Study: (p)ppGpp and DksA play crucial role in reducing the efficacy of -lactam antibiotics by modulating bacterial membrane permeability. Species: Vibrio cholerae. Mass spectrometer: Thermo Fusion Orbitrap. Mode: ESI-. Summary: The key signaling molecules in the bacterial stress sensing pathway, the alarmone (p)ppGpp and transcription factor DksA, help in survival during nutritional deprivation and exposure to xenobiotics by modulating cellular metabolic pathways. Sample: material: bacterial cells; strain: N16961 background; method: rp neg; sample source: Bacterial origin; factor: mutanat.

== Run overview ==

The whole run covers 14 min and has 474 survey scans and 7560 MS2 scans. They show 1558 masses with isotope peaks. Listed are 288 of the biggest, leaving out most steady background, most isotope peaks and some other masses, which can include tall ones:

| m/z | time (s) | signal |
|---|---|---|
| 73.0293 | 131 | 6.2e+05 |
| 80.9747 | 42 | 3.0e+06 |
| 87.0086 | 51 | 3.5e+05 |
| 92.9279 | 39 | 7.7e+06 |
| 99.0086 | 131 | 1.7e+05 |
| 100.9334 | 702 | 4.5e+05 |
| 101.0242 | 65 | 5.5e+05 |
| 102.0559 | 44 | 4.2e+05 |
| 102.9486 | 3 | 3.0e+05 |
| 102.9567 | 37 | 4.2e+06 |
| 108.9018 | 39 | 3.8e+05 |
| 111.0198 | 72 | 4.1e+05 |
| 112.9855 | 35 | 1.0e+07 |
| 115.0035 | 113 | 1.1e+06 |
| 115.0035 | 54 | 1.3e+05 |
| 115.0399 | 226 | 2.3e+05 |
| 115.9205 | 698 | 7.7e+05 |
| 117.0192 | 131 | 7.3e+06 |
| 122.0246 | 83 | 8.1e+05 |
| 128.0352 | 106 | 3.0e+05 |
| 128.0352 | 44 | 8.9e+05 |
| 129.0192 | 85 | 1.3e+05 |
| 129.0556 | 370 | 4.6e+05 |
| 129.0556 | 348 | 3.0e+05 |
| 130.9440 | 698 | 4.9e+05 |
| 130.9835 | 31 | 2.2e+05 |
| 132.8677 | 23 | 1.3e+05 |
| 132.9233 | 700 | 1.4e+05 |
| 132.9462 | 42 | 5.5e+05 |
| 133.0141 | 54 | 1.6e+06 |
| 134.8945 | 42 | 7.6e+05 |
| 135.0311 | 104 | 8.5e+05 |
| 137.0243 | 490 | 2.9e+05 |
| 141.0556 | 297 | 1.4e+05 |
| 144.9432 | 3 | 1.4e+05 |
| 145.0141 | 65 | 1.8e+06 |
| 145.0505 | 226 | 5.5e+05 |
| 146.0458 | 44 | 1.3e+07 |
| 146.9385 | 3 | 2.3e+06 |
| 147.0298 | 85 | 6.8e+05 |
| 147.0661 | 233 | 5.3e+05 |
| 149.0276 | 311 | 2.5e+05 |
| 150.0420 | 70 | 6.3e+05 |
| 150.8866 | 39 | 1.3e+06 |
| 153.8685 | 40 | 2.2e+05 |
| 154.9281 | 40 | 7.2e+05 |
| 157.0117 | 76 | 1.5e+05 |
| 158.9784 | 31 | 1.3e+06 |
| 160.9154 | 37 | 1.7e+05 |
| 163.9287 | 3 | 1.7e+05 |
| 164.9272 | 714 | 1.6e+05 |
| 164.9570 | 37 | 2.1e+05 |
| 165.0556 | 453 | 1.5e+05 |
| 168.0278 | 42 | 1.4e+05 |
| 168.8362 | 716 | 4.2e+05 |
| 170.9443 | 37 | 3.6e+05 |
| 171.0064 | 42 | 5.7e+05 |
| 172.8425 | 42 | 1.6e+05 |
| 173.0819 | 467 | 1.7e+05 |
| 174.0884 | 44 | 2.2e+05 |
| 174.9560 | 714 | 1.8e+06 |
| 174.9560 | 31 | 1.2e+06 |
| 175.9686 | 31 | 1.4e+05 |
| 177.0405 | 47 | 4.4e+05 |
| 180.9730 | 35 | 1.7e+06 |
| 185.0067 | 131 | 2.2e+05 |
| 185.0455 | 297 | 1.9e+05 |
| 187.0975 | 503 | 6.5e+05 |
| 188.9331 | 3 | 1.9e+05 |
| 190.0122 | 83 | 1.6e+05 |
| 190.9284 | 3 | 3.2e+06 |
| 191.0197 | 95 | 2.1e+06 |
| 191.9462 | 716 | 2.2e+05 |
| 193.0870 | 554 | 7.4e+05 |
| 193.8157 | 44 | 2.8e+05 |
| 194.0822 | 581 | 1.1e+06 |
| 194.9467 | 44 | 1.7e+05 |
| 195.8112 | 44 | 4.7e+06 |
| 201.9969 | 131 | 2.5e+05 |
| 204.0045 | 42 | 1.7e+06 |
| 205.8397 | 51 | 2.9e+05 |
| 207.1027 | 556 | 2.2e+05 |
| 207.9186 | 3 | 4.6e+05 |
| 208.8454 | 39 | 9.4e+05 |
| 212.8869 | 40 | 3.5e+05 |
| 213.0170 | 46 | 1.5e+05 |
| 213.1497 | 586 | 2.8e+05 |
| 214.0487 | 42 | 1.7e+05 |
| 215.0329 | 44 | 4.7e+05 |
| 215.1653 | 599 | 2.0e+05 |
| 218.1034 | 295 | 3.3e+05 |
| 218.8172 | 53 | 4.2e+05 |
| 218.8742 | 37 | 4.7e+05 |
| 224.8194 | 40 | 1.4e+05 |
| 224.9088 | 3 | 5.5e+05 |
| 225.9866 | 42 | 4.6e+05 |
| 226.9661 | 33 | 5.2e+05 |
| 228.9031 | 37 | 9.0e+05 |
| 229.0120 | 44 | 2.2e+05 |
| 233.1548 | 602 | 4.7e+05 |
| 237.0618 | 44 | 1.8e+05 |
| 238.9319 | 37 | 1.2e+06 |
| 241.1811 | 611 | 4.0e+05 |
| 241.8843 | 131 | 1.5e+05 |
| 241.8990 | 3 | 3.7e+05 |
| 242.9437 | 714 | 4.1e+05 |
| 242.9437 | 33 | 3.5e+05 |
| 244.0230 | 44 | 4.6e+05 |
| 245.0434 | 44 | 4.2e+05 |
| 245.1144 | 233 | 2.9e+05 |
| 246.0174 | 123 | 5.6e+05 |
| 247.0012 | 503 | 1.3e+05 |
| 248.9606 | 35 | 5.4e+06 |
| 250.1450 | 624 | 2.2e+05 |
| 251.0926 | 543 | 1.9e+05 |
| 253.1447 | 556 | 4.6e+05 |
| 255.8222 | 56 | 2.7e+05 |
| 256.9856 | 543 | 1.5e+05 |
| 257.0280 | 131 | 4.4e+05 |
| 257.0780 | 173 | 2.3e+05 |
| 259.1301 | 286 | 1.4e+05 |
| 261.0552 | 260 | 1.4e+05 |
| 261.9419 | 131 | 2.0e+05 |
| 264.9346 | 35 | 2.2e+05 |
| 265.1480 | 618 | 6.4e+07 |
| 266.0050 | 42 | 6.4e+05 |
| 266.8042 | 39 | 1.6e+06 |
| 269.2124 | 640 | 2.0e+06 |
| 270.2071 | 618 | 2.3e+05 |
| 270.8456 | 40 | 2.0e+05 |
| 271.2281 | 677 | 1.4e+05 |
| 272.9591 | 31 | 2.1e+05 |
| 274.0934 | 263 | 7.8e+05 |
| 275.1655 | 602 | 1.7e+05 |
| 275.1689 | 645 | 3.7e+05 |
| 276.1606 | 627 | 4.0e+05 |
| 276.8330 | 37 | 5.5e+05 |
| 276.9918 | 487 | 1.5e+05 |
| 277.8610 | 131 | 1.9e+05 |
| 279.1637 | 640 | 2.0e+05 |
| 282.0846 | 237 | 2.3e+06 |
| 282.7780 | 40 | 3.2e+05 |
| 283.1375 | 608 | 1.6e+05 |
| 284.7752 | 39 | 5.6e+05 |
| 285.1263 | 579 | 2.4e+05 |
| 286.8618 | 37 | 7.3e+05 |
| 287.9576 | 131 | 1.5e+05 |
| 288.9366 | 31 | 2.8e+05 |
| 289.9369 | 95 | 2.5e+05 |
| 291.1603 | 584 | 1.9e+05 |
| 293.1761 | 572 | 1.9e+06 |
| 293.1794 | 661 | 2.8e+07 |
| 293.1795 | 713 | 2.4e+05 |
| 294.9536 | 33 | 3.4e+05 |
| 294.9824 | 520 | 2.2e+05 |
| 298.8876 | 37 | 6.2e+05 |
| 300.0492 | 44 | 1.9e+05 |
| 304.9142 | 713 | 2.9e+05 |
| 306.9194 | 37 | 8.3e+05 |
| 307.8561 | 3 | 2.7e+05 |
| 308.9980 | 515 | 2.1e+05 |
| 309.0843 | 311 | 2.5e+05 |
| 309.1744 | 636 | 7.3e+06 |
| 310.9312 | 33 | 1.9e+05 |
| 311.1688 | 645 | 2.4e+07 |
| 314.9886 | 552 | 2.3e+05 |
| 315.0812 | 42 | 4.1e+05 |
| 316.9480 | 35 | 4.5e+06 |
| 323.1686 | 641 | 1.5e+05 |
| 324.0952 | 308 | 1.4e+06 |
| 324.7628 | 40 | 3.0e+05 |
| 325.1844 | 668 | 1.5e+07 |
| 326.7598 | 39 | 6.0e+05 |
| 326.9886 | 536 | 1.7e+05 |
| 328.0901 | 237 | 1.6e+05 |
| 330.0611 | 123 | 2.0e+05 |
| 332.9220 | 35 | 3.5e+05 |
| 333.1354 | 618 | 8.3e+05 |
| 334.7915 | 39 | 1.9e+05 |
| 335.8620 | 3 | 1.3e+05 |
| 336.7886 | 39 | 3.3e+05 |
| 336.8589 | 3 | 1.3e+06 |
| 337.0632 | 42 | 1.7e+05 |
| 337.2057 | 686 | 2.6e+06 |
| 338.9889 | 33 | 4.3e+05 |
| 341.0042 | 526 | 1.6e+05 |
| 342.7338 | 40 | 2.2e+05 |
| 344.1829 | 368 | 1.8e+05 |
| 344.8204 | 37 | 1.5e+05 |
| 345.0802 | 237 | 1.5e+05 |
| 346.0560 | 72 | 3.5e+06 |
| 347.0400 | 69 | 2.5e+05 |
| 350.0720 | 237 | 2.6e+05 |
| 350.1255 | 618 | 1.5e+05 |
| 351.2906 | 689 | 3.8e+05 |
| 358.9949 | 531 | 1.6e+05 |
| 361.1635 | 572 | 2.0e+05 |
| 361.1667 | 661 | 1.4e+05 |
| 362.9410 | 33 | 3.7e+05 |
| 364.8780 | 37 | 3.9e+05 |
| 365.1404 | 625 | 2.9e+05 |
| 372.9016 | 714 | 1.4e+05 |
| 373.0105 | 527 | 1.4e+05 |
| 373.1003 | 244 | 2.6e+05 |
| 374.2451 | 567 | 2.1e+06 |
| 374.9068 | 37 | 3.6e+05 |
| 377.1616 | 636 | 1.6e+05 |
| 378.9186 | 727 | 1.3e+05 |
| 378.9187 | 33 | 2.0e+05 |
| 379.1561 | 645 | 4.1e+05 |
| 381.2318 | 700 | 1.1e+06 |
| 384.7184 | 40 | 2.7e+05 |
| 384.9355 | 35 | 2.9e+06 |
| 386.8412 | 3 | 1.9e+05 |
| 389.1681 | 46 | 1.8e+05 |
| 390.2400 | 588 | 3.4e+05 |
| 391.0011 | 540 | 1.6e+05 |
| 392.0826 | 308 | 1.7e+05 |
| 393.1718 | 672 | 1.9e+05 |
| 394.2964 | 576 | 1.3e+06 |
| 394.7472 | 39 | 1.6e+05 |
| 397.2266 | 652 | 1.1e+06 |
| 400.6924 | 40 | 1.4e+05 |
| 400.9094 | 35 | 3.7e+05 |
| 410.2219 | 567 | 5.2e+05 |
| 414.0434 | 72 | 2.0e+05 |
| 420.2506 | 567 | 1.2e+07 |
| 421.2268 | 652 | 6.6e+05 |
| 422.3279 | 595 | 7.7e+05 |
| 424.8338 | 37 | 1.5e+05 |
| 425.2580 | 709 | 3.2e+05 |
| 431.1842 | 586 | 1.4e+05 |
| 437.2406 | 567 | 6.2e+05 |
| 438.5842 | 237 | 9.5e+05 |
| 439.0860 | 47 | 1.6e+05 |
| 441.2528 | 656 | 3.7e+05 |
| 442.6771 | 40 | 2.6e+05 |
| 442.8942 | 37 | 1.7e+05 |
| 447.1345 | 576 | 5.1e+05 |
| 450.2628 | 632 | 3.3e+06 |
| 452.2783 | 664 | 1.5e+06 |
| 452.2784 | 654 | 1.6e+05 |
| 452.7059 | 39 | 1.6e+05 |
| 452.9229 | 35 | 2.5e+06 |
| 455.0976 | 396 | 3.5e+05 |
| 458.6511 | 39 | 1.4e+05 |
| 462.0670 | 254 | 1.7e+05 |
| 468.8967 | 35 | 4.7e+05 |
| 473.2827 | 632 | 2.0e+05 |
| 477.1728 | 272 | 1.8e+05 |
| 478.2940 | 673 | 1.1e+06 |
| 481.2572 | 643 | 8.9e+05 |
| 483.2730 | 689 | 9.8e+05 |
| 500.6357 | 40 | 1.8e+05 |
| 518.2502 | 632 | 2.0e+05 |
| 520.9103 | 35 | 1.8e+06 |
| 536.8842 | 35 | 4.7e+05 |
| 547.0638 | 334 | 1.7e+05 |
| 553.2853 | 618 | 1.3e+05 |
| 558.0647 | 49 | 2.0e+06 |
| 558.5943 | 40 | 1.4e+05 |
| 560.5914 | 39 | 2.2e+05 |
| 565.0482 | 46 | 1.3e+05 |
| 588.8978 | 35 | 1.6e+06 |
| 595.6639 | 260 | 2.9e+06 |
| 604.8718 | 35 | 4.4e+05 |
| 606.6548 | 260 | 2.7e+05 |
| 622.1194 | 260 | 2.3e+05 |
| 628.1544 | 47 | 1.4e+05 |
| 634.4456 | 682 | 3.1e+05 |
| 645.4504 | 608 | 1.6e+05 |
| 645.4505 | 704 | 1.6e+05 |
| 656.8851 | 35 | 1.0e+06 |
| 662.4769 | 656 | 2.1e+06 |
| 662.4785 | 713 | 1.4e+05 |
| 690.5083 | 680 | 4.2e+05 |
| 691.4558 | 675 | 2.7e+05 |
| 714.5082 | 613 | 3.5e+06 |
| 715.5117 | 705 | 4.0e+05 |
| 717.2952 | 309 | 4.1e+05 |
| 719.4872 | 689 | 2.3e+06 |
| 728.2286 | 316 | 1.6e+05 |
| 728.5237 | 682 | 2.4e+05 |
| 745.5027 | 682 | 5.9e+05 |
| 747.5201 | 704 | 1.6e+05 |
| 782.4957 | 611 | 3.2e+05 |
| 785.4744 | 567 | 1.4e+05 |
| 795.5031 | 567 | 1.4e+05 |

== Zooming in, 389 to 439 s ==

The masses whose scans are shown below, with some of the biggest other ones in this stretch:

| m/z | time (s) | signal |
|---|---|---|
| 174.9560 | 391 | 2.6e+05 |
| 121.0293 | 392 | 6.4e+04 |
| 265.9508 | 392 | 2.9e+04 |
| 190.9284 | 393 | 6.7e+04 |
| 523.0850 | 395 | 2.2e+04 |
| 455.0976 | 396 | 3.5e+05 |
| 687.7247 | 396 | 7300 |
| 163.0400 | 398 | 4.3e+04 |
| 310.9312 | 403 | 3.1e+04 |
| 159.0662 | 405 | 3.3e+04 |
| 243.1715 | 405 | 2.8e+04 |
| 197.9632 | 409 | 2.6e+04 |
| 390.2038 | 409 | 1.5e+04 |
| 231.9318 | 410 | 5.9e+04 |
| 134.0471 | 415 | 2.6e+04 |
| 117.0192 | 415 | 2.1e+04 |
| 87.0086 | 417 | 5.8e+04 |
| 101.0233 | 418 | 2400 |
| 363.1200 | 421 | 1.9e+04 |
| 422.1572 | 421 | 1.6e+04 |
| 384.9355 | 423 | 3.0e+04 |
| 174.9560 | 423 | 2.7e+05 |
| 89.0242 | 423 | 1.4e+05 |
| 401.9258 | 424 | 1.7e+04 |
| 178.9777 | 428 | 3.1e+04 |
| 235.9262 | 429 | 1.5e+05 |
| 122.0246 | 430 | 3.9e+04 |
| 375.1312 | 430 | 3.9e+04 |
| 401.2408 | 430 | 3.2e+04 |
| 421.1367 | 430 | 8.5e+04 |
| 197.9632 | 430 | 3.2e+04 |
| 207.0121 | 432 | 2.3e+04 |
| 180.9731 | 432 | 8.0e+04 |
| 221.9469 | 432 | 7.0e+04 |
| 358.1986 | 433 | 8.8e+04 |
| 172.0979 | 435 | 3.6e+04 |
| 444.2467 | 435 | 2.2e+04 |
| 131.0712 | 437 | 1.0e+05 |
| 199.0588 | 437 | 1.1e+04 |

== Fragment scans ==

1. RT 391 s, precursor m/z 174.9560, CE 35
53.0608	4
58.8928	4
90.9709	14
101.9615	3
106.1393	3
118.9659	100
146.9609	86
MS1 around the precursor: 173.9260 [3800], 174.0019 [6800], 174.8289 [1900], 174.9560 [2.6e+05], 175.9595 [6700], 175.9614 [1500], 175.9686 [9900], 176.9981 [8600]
Probably not a sample metabolite as such: calcium adduct ion, CaC3H3O6-. Estimated probability 0.89.

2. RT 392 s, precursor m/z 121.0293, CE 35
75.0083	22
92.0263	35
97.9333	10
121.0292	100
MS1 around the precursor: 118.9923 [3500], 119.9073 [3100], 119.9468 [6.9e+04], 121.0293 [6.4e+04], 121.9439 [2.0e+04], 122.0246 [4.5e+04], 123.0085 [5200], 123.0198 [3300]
Tentatively 3-Hydroxybenzaldehyde, O=Cc1cccc(O)c1 (C7H6O2, [M-H]-). Estimated probability 0.54. Class: Organooxygen compounds. A better scan would help confirm this.
Structure candidates for C7H6O2 [M-H]-, most likely first: 3-Hydroxybenzaldehyde, O=Cc1cccc(O)c1 0.54; 4-hydroxybenzaldehyde, O=Cc1ccc(O)cc1 0.24; 3-(hydroxymethylidene)cyclopenta-1,4-diene-1-carbaldehyde, O=CC1=CC(=CO)C=C1 0.03; something else 0.19

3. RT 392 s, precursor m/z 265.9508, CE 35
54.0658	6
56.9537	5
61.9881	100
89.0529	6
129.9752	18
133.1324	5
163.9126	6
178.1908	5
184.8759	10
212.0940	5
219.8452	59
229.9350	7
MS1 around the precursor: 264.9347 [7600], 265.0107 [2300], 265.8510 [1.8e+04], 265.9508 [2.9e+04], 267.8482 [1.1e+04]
Probably not a sample metabolite as such: salt cluster ion, C3H3NO9Na3-. Estimated probability 0.97.

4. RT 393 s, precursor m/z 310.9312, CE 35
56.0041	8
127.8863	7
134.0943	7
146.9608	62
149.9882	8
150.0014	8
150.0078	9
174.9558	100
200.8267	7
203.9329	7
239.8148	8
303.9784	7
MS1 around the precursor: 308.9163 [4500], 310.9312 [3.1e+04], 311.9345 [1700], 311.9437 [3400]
Likely inorganic or metal-containing ion. Estimated probability 0.80.

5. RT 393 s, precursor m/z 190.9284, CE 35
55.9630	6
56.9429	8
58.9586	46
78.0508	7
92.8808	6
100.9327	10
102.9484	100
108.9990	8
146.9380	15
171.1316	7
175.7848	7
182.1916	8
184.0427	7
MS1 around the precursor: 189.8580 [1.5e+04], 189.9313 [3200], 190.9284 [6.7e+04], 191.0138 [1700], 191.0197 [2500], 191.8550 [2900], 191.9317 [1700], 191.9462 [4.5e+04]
Likely inorganic or metal-containing ion. Estimated probability 0.80.

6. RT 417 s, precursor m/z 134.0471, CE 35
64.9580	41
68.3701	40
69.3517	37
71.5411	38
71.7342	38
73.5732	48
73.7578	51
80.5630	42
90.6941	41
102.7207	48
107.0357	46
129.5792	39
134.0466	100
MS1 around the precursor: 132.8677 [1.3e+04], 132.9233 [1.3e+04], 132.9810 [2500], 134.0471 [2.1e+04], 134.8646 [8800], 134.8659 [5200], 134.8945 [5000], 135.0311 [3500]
Neutral losses: HCN to 107.0357. Best ion formula, uncertain: C5H4N5-. A better scan would help confirm this. Much of the strong signal is not assigned to this ion.

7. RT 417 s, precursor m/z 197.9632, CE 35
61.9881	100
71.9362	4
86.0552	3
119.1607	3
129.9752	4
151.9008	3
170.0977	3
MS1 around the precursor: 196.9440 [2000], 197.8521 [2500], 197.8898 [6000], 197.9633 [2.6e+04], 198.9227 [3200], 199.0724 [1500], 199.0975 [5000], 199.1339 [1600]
Probably not a sample metabolite as such: salt cluster ion, C2H2NO7Na2-. A better scan would help confirm this. Estimated probability 0.95.

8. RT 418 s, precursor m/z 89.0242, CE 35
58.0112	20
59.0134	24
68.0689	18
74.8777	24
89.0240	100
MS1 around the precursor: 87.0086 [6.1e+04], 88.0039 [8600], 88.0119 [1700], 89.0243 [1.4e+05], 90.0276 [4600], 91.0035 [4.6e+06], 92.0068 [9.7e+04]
Neutral losses: CH2O to 59.0134. Best ion formula, uncertain: C3H5O3-.

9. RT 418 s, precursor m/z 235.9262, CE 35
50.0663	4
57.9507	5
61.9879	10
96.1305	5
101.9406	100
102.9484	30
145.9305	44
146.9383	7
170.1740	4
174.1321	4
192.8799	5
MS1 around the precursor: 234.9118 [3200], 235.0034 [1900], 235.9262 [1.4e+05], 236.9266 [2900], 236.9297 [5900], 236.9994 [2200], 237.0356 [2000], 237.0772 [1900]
Likely inorganic or metal-containing ion. Estimated probability 0.80.

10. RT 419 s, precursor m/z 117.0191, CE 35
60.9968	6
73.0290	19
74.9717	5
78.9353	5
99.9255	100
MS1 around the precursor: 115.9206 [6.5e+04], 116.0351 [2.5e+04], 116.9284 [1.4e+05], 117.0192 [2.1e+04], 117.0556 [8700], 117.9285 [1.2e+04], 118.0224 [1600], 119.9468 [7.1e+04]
Likely inorganic or metal-containing ion. Estimated probability 0.65. The spectrum may be mixed.

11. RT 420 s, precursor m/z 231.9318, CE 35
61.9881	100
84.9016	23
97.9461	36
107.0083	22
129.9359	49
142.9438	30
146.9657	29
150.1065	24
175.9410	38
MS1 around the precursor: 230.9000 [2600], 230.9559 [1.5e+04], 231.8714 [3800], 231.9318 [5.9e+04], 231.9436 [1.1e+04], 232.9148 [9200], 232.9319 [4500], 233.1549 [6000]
Likely inorganic or metal-containing ion. Estimated probability 0.80.

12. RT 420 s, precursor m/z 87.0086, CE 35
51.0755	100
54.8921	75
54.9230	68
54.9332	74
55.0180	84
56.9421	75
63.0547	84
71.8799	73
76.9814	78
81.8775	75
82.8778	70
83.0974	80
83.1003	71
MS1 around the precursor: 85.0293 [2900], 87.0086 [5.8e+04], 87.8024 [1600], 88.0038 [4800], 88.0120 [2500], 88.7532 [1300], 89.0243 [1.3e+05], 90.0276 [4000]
Likely inorganic or metal-containing ion. Estimated probability 0.65.

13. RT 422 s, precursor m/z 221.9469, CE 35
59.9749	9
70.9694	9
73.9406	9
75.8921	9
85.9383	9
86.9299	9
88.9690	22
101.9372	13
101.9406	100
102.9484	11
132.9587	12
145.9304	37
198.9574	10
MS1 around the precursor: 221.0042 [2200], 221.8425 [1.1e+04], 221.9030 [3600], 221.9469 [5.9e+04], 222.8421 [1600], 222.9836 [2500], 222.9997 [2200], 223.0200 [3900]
Likely inorganic or metal-containing ion. Estimated probability 0.80.

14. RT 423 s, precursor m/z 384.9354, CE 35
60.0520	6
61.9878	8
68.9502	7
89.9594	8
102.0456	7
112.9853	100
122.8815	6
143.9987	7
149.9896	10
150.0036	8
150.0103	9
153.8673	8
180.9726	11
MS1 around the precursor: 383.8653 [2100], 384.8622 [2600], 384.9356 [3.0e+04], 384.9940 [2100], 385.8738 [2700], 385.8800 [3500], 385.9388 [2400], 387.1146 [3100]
Likely inorganic or metal-containing ion. Estimated probability 0.80.

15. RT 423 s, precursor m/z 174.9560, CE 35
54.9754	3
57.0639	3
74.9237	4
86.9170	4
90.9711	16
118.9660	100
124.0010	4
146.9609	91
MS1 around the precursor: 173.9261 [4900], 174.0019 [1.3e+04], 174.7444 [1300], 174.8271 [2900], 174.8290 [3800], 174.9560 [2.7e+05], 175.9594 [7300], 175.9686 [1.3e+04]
Probably not a sample metabolite as such: calcium adduct ion, CaC3H3O6-. Estimated probability 0.89.

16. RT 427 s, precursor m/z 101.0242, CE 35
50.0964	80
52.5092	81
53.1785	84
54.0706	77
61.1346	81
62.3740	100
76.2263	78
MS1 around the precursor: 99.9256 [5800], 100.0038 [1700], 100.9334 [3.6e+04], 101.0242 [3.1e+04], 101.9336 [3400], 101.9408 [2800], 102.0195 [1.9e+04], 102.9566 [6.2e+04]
Best ion formula, uncertain: C4H5O3-. A better scan would help confirm this. Much of the strong signal is not assigned to this ion. The spectrum may be mixed.

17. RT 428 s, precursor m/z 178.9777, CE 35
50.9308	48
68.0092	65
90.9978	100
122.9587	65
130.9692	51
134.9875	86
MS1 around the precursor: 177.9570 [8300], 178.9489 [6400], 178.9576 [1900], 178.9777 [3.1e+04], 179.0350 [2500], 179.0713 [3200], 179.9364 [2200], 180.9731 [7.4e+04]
Likely inorganic or metal-containing ion. A better scan would help confirm this. Estimated probability 0.78.

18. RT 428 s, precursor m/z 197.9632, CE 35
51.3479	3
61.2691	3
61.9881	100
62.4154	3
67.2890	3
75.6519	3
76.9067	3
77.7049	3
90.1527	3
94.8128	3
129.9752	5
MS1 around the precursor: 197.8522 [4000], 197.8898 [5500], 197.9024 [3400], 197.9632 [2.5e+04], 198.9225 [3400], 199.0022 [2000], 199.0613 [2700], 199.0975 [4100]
Probably not a sample metabolite as such: salt cluster ion, C2H2NO7Na2-. A better scan would help confirm this. Estimated probability 0.95.

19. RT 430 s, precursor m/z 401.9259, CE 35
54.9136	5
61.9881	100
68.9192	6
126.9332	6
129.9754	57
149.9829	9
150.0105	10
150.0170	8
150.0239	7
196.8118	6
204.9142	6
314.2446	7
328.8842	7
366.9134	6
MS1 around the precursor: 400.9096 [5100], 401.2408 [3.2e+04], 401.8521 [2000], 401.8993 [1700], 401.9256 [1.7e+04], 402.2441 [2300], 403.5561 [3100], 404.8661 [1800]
Probably not a sample metabolite as such: salt cluster ion, C5H5NO13Na5-. Estimated probability 0.97. The spectrum may be mixed.

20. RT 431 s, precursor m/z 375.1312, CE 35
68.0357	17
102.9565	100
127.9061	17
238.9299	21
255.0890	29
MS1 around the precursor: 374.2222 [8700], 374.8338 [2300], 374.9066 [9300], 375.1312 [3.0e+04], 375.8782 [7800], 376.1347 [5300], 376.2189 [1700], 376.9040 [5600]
Best ion formula, uncertain: C17H19N4O6-. Much of the strong signal is not assigned to this ion.

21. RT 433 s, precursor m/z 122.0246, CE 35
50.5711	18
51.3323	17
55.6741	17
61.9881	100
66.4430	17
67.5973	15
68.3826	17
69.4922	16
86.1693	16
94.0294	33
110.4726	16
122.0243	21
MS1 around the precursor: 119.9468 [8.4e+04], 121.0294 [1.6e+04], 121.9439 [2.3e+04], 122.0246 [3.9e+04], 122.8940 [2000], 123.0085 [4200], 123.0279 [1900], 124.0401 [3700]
Neutral losses: CO to 94.0294. Best ion formula, uncertain: C6H4NO2-. Much of the strong signal is not assigned to this ion.

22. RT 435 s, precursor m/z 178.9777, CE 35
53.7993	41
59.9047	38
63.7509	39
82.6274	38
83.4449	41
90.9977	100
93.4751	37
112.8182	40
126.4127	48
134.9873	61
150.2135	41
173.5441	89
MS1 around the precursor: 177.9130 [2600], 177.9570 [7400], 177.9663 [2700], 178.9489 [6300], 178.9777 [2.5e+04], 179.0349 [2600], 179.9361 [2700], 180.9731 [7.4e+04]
Likely inorganic or metal-containing ion. A better scan would help confirm this. Estimated probability 0.78.

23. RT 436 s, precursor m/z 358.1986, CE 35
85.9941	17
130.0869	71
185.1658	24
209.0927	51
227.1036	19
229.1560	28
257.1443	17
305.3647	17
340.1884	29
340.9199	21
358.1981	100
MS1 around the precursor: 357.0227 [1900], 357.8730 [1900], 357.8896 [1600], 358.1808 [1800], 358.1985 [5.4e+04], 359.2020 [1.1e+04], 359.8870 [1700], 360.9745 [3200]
Neutral losses: H2O to 340.1884, C5H7NO3 to 229.1560. Fragment formulas: 229.1560 C11H21N2O3-, 209.0927 C10H13N2O3-, 130.0869 C6H12NO2-. Likely formula C16H29N3O6 ([M-H]-, ion C16H28N3O6-). Estimated probability 0.76.
Structure candidates for C16H29N3O6 [M-H]-, most likely first: Asp-Ile-Leu, CCC(C)C(NC(=O)C(N)CC(=O)O)C(=O)NC(CC(C)C)C(=O)O 0.14; Glu-Val-Leu, CC(C)CC(NC(=O)C(NC(=O)C(N)CCC(=O)O)C(C)C)C(=O)O 0.13; Glu-Val-Ile, CCC(C)C(NC(=O)C(NC(=O)C(N)CCC(=O)O)C(C)C)C(=O)O 0.09; Asp-Ile-Ile, CCC(C)C(NC(=O)C(NC(=O)C(N)CC(=O)O)C(C)CC)C(=O)O 0.08; CCCC(NC(=O)CCC(N)C(=O)O)C(=O)NC(CC(C)C)C(=O)O (in silico) 0.06; something else 0.50

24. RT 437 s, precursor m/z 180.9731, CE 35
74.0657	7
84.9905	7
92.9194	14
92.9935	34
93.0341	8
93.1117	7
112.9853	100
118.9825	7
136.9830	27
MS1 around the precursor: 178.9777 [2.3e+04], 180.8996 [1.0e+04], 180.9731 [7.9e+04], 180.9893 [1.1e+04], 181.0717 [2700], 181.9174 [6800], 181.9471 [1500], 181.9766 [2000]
Neutral losses: CO2 to 136.9830. [M-H+HCOONa]- of C2HF3O2, probably Trifluoroacetic acid, O=C(O)C(F)(F)F. This ion alone may not settle the call. Estimated probability 0.74.

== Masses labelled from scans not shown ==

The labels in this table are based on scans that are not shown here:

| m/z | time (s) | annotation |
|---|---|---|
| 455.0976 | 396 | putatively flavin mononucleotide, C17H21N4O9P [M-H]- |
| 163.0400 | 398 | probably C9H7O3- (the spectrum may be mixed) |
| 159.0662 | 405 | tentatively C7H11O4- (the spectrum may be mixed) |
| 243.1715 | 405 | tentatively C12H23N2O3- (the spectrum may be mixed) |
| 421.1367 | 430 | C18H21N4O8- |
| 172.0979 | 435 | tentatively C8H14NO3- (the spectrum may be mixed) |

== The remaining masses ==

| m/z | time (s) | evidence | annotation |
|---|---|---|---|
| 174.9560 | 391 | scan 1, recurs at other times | probably a calcium adduct ion (perhaps background, or a peak's tail) |
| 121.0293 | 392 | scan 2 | tentatively 3-Hydroxybenzaldehyde, C7H6O2 [M-H]- |
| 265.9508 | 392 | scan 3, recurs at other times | probably a salt cluster ion (perhaps background, or a peak's tail) |
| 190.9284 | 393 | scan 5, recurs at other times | probably an inorganic or metal-containing ion (perhaps background, or a peak's tail) |
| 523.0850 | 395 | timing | probably [M-H+HCOONa]- of the molecule that gives 455.0976 (putatively flavin mononucleotide) |
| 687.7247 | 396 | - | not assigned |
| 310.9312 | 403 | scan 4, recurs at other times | probably an inorganic or metal-containing ion (perhaps background, or a peak's tail) |
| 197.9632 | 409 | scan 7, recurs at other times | probably a salt cluster ion (perhaps background, or a peak's tail) |
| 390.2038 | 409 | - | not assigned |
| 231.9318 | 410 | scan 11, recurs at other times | probably an inorganic or metal-containing ion (perhaps background, or a peak's tail) |
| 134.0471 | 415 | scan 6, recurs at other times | tentatively C5H4N5- (the spectrum may be mixed) (perhaps background, or a peak's tail) |
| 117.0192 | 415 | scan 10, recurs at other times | probably an inorganic or metal-containing ion (perhaps background, or a peak's tail) |
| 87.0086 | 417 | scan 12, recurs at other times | probably an inorganic or metal-containing ion (perhaps background, or a peak's tail) |
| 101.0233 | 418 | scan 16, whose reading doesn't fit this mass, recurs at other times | not assigned (perhaps background, or a peak's tail) |
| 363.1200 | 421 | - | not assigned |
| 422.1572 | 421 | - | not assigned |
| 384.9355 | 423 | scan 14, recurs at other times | probably an inorganic or metal-containing ion (perhaps background, or a peak's tail) |
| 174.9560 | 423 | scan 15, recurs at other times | probably a calcium adduct ion (perhaps background, or a peak's tail) |
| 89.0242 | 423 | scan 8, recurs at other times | tentatively C3H5O3- (perhaps background, or a peak's tail) |
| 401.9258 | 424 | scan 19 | probably a salt cluster ion |
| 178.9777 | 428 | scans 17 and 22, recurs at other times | probably an inorganic or metal-containing ion (perhaps background, or a peak's tail) |
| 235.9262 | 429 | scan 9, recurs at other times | probably an inorganic or metal-containing ion (perhaps background, or a peak's tail) |
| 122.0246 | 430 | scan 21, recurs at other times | tentatively C6H4NO2- (the spectrum may be mixed) (perhaps background, or a peak's tail) |
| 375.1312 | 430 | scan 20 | tentatively C17H19N4O6- (the spectrum may be mixed) |
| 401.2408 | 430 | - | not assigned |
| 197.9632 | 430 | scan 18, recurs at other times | probably a salt cluster ion (perhaps background, or a peak's tail) |
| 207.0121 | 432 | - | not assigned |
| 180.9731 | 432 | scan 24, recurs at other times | likely Trifluoroacetic acid, C2HF3O2 [M-H+HCOONa]-, usually a lab contaminant (perhaps background, or a peak's tail) |
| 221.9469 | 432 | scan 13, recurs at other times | probably an inorganic or metal-containing ion (perhaps background, or a peak's tail) |
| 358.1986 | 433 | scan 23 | probably C16H29N3O6 [M-H]- |
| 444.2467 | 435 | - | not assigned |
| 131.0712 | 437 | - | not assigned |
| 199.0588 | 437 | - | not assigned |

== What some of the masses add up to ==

- At 396 s, 2 masses probably come from one molecule, putatively flavin mononucleotide (C17H21N4O9P): 455.0976 [M-H]- and 523.0850 [M-H+HCOONa]-.